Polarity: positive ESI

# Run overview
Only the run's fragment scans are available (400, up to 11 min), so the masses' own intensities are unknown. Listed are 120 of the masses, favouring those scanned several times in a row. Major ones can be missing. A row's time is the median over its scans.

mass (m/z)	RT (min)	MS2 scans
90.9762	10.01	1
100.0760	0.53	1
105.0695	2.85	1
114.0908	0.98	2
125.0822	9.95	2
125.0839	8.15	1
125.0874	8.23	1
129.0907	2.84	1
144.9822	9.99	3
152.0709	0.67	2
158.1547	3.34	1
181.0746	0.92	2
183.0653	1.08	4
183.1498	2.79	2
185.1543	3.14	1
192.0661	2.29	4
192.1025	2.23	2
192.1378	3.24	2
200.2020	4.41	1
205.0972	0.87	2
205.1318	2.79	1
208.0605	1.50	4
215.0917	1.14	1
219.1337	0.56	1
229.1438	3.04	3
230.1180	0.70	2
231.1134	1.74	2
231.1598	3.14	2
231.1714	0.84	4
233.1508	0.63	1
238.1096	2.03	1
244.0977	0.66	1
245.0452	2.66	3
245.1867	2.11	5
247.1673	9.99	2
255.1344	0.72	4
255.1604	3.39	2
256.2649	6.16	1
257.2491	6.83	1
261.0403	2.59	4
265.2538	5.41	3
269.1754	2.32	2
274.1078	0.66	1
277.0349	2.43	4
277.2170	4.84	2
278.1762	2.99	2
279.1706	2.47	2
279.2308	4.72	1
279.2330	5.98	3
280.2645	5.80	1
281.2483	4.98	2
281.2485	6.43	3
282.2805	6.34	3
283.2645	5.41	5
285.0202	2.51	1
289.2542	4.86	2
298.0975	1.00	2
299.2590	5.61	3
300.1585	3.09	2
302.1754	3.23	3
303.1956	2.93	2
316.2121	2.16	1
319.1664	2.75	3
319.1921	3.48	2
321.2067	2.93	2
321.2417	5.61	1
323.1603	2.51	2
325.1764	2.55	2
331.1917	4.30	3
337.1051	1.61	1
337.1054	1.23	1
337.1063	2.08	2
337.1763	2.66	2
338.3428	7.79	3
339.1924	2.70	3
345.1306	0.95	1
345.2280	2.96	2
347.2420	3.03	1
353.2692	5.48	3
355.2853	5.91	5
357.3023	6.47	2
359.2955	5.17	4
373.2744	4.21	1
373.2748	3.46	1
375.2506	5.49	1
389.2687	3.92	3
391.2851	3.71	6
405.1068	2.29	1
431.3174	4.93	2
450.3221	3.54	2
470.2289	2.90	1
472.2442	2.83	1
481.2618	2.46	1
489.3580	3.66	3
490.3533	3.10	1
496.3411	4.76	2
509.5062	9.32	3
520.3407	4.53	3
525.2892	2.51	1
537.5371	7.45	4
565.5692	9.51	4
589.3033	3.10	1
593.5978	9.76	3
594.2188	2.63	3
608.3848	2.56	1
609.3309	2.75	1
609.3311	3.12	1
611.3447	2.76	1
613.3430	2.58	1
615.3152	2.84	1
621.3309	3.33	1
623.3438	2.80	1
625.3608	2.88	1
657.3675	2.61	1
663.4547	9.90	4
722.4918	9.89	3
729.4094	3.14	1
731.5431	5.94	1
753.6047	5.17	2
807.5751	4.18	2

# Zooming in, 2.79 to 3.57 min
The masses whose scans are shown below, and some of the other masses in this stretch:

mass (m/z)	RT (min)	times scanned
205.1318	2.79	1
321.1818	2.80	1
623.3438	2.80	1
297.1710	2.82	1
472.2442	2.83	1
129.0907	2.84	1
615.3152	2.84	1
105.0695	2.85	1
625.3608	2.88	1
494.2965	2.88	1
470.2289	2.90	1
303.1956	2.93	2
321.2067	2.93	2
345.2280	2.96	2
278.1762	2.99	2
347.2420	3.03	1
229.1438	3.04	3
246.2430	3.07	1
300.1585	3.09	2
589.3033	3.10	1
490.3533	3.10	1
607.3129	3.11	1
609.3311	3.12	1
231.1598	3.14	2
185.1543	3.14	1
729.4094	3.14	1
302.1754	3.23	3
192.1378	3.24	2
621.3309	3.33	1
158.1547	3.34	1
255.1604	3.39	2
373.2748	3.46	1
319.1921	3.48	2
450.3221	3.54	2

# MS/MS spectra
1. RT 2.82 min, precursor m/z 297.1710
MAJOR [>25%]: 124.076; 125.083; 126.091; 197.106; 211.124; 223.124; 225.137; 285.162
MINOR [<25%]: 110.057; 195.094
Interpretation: By mass alone: 124.076 C7H10NO+.

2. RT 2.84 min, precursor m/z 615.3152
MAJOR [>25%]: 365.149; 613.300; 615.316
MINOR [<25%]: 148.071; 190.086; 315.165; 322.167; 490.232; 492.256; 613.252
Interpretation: Ion C33H44N4NaO6+, likely [M+Na]+ of C33H44N4O6; structure open. Likely class: Tetrapyrroles and derivatives. This ion alone may not settle the call.
Peak assignments:
  615.316 precursor
  492.256 C27H37N2NaO5+•
  190.086 C11H12NO2+
  148.071 C4H10N3O3+

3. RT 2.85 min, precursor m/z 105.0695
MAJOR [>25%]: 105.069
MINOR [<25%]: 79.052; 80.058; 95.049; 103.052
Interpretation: Composition C8H9+; not identified further. This scan alone may not settle the call.

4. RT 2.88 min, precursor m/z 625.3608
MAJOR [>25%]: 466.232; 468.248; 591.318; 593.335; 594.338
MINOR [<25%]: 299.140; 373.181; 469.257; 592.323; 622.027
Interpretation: Ion C34H49N4O7+, likely [M+H]+ of C34H48N4O7; structure open. This scan alone may not settle the call.
Peak assignments:
  593.335 C33H45N4O6+ (CH4O lost)
  591.318 C33H43N4O6+
  469.257 C28H37O6+
  468.248 C26H34N3O5+
  466.232 C26H32N3O5+
  373.181 C25H25O3+
  299.140 C17H19N2O3+

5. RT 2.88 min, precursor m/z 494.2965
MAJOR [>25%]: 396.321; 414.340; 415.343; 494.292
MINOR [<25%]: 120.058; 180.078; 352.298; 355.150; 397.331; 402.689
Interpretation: Ion formula probably C27H44NO5S+. This scan alone may not settle the call.

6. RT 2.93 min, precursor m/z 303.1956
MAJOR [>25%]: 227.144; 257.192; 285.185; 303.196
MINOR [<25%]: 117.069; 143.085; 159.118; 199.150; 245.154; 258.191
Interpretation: Composition C19H27O3+; not identified further.

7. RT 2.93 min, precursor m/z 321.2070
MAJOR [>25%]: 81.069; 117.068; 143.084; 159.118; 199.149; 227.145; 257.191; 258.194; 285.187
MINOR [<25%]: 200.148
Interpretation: Composition C19H29O4+; not identified further. This scan alone may not settle the call.

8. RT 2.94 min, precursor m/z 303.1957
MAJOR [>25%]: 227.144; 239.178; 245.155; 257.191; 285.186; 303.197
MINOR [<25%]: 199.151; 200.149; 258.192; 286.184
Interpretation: Composition C19H27O3+; not identified further.
Peak assignments:
  303.197 precursor
  285.186 C19H25O2+ (H2O lost)
  257.191 C18H25O+ (CH2O2 lost)
  239.178 C18H23+ (CH2O2 + H2O lost)
  227.144 C16H19O+ (C3H8O2 lost)

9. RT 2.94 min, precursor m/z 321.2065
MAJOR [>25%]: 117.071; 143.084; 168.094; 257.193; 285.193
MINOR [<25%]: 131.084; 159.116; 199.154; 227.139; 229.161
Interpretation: Ion formula probably C19H29O4+. This scan alone may not settle the call. Some main peaks are unassigned, so the spectrum may be mixed.

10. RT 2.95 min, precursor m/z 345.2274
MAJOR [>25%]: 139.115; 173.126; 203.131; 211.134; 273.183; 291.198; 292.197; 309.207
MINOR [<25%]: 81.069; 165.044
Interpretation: Ion C18H33O6+, likely [M+H]+ of C18H32O6; structure open.

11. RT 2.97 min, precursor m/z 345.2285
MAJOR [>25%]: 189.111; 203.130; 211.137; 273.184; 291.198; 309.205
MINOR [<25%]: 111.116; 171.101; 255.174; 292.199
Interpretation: Ion formula probably C18H33O6+.

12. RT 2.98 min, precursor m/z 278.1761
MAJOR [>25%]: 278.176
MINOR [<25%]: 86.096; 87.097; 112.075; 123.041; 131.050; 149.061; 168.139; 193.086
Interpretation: Likely O=C(CCCCc1ccc(O)c(O)c1)N1CCCCC1 (C16H23NO3, [M+H]+). Likely class: Piperidines.
Peak assignments:
  278.176 precursor
  193.086 C11H13O3+ (piece *C(=O)CCCCc1ccc(O)c(O)c1)
  168.139 C10H18NO+ (piece *CCCCC(=O)N1CCCCC1)
  112.075 C6H10NO+ (piece *C(=O)N1CCCCC1)
  86.096 C5H12N+ (piece *N1CCCCC1)
Structure candidates for C16H23NO3 [M+H]+, most likely first:
  O=C(CCCCc1ccc(O)c(O)c1)N1CCCCC1: 79%
  something else: 21%

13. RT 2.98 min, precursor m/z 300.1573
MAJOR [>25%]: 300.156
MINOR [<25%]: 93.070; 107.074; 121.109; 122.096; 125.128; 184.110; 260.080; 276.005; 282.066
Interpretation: Composition C16H23NNaO3+; not identified further. This ion alone may not settle the call.

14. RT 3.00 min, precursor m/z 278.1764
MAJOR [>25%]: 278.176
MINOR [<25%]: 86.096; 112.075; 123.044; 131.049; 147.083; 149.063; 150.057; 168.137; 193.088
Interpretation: Ion C16H24NO3+, likely [M+H]+ of C16H23NO3; structure open. This scan alone may not settle the call.
Peak assignments:
  278.176 precursor
  168.137 C10H18NO+
  131.049 C9H7O+
  123.044 C7H7O2+
  112.075 C6H10NO+
  86.096 C5H12N+

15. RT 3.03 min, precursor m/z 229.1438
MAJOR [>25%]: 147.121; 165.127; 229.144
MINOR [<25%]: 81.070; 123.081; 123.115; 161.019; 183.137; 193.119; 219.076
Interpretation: Ion C12H21O4+, likely [M+H]+ of C12H20O4; structure open.
Peak assignments:
  229.144 precursor
  183.137 C11H19O2+ (CH2O2 lost)
  165.127 C11H17O+ (CH2O2 + H2O lost)
  123.081 C8H11O+
  81.070 C6H9+

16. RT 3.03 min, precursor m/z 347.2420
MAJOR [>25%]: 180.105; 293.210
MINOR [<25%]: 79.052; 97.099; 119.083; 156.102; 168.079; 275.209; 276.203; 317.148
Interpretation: Ion formula probably C18H35O6+. This scan alone may not settle the call. Some main peaks are unassigned, so the spectrum may be mixed.

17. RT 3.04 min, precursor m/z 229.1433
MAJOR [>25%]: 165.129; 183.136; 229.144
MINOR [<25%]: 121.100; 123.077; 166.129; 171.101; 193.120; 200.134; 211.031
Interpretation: Ion formula probably C12H21O4+.

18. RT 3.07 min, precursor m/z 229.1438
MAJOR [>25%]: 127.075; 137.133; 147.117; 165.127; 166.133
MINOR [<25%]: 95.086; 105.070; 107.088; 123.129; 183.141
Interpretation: Composition C12H21O4+; not identified further.
Peak assignments:
  165.127 C11H17O+ (CH2O2 + H2O lost)
  147.117 C11H15+
  137.133 C10H17+ (C2H4O4 lost)
  127.075 C7H11O2+
  105.070 C8H9+
  95.086 C7H11+

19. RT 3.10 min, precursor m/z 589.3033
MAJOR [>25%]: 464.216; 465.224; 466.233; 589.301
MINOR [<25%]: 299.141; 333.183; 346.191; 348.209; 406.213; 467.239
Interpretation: Ion C33H41N4O6+, likely [M+H]+ of C33H40N4O6; structure open. Likely class: Tetrapyrroles and derivatives.
Peak assignments:
  589.301 precursor
  466.233 C26H32N3O5+
  465.224 C28H33O6+
  464.216 C26H30N3O5+
  348.209 C24H28O2+•
  346.191 C22H24N3O+
  333.183 C23H25O2+
Structure candidates for C33H40N4O6 [M+H]+, most likely first:
  CC=C1C(=CC2=NC(=Cc3[nH]c(CC4NC(=O)C(CC)=C4C)c(C)c3CCC(=O)O)C(CCC(=O)O)=C2C)NC(=O)C1C (in silico): 13%
  something else: 87%

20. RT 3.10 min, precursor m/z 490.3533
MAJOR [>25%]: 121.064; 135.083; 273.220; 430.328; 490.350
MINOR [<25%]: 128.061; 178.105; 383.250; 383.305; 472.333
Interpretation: Ion formula probably C29H48NO5+.

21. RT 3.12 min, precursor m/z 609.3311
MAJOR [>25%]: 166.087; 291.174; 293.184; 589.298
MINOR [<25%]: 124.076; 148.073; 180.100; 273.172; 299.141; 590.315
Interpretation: Ion C33H45N4O7+, likely [M+H]+ of C33H44N4O7; structure open. This scan alone may not settle the call.
Peak assignments:
  293.184 C16H25N2O3+
  291.174 C21H23O+
  180.100 C8H12N4O+•
  166.087 C9H12NO2+
  124.076 C7H10NO+
Structure candidates for C33H44N4O7 [M+H]+, most likely first:
  CCC1=C(C)C(Cc2[nH]c(Cc3[nH]c(CC4NC(=O)C(C)=C4CCO)c(C)c3CCC(=O)O)c(CCC(=O)O)c2C)NC1=O: 22%
  CC=C1C(=O)NC(Cc2[nH]c(Cc3[nH]c(=CC4NC(=O)C(C)C4CC)c(=CO)c3CCC(=O)O)c(CCC(=O)O)c2C)C1C: 3%
  CCC1C(=O)NC(Cc2[nH]c(Cc3[nH]c(C=C4NC(=O)C(C)C4CC)c(C)c3CCC(=O)O)c(CCC(=O)O)c2C)C1=CO: 3%
  something else: 72%

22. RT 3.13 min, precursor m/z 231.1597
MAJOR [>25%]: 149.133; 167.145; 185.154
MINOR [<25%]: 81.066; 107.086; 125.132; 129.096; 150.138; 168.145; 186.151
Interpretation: Composition C12H23O4+; not identified further. This scan alone may not settle the call. Some main peaks are unassigned, so the spectrum may be mixed.

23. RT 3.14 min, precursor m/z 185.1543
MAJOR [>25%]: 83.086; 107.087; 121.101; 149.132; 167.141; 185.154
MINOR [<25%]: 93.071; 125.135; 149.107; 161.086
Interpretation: Composition C11H21O2+; not identified further.

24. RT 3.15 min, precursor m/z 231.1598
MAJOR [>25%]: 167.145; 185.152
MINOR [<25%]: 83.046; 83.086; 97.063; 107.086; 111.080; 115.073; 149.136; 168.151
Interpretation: Composition C12H23O4+; not identified further. This scan alone may not settle the call.

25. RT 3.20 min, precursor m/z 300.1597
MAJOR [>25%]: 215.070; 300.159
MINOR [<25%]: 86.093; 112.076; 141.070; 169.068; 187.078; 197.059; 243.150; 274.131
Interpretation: Ion C18H22NO3+, likely [M+H]+ of C18H21NO3; structure open.
Peak assignments:
  300.159 precursor
  215.070 C13H11O3+ (C5H11N lost)
  197.059 C13H9O2+
  141.070 C11H9+
  112.076 C6H10NO+
Structure candidates for C18H21NO3 [M+H]+, most likely first:
  O=C(C=CC=CC=Cc1ccc(O)c(O)c1)N1CCCCC1: 14%
  CC(C=CC(=O)N1CCCCC1)=Cc1ccc2c(c1)OCO2: 7%
  O=c1oc2c(CN3CCCCC3)c(O)ccc2c2c1CCC2: 4%
  something else: 75%

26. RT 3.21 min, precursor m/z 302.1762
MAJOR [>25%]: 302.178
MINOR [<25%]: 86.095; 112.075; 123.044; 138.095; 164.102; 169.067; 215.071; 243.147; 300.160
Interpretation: By mass alone: 86.095 C5H12N+. Often a marker: 86.095 (leucine or isoleucine immonium); isomers are possible.

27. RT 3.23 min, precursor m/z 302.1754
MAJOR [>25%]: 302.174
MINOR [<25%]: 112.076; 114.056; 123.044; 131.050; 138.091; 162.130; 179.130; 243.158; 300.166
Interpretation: Ion C18H24NO3+, likely [M+H]+ of C18H23NO3; structure open.

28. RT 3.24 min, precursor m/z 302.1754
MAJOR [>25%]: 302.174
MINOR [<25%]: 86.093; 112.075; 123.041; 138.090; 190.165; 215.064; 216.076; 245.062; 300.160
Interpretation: Ion formula probably C18H24NO3+.

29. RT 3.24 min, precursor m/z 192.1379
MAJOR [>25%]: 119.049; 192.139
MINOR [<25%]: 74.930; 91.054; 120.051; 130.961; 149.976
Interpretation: Composition C12H18NO+; not identified further. Likely class: Benzene and substituted derivatives.
Peak assignments:
  192.139 precursor
  119.049 C8H7O+ (C4H11N lost)
  91.054 C7H7+

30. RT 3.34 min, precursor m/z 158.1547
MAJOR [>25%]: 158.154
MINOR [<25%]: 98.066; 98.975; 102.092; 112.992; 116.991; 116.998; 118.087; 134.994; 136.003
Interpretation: Ion formula probably C9H20NO+. This scan alone may not settle the call.

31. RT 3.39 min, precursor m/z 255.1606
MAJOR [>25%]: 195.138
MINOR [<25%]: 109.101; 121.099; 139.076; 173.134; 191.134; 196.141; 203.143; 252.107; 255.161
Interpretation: Ion C14H23O4+, likely [M+H]+ of C14H22O4; structure open. This scan alone may not settle the call.
Peak assignments:
  255.161 precursor
  195.138 C12H19O2+ (C2H4O2 lost)
  109.101 C8H13+

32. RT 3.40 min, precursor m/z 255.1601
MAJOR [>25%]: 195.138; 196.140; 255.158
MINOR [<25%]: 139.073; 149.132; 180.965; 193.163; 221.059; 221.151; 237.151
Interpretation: Ion formula probably C14H23O4+.
Peak assignments:
  255.158 precursor
  195.138 C12H19O2+ (C2H4O2 lost)
  149.132 C11H17+

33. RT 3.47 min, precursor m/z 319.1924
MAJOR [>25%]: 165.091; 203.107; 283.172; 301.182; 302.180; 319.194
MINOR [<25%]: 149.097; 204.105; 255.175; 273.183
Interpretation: Neutral losses: H2O to 301.182, 2 H2O to 283.172, CH2O2 + H2O to 255.175.

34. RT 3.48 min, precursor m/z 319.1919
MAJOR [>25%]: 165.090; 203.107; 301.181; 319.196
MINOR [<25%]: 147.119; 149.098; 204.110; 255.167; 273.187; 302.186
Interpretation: Composition C19H27O4+; not identified further.
Peak assignments:
  301.181 C19H25O3+ (H2O lost)
  203.107 C13H15O2+
  165.090 C10H13O2+

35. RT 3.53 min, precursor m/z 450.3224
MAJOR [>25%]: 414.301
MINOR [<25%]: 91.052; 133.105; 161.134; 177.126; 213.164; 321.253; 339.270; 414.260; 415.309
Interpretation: Ion C26H44NO5+, likely [M+H]+ of C26H43NO5; structure open. Likely class: Steroids and steroid derivatives.
Peak assignments:
  415.309 C26H41NO3+•
  414.301 C26H40NO3+ (2 H2O lost)
  339.270 C24H35O+
  213.164 C16H21+
  177.126 C12H17O+

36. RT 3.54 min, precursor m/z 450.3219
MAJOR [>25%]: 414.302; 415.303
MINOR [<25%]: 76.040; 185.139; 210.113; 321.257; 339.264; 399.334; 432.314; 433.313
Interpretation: Tentatively Glycoursodeoxycholic acid, CC(CCC(=O)NCC(=O)O)C1CCC2C3C(O)CC4CC(O)CCC4(C)C3CCC12C (C26H43NO5, [M+H]+). Likely class: Steroids and steroid derivatives. This scan alone may not settle the call.
Peak assignments:
  414.302 C26H40NO3+ (2 H2O lost)
  321.257 C24H33+
  210.113 C11H16NO3+
  76.040 C2H6NO2+
Structure candidates for C26H43NO5 [M+H]+, most likely first:
  Glycoursodeoxycholic acid, CC(CCC(=O)NCC(=O)O)C1CCC2C3C(O)CC4CC(O)CCC4(C)C3CCC12C: 65%
  glycodeoxycholic acid, CC(CCC(=O)NCC(=O)O)C1CCC2C3CCC4CC(O)CCC4(C)C3CC(O)C12C: 4%
  something else: 31%

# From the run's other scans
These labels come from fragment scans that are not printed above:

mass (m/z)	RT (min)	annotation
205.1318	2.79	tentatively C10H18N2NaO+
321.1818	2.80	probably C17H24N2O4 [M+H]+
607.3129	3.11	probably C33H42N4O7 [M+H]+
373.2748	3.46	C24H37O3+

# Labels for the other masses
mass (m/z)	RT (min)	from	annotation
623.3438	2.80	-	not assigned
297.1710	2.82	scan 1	not assigned
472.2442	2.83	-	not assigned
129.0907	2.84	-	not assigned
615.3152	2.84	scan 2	probably C33H44N4O6 [M+Na]+
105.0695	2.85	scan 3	probably C8H9+
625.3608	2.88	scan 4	probably C34H48N4O7 [M+H]+
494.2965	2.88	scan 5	tentatively C27H44NO5S+
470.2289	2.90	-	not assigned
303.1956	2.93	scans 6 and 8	probably C19H27O3+
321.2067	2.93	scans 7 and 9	probably C19H29O4+
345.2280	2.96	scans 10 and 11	probably C18H32O6 [M+H]+
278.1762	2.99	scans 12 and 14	likely O=C(CCCCc1ccc(O)c(O)c1)N1CCCCC1, C16H23NO3 [M+H]+
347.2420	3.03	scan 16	tentatively C18H35O6+ (the spectrum may be mixed)
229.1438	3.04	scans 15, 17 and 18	probably C12H20O4 [M+H]+
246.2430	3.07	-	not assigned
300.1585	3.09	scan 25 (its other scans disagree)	probably C18H21NO3 [M+H]+
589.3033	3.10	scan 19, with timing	probably [M+H-H2O]+ of the molecule that gives 607.3129 (C33H42N4O7)
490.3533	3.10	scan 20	tentatively C29H48NO5+
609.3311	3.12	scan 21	probably C33H44N4O7 [M+H]+
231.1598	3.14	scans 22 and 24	probably C12H23O4+ (the spectrum may be mixed)
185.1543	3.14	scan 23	probably C11H21O2+
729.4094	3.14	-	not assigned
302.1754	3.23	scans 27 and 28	probably C18H23NO3 [M+H]+
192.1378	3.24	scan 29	C12H18NO+
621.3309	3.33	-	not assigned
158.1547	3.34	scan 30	tentatively C9H20NO+
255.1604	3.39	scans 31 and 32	probably C14H22O4 [M+H]+
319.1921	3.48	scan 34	C19H27O4+
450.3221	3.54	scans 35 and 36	tentatively Glycoursodeoxycholic acid, C26H43NO5 [M+H]+

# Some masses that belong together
- At 3.11 min, 2 masses probably come from one molecule, C33H42N4O7: 607.3129 [M+H]+ and 589.3033 [M+H-H2O]+.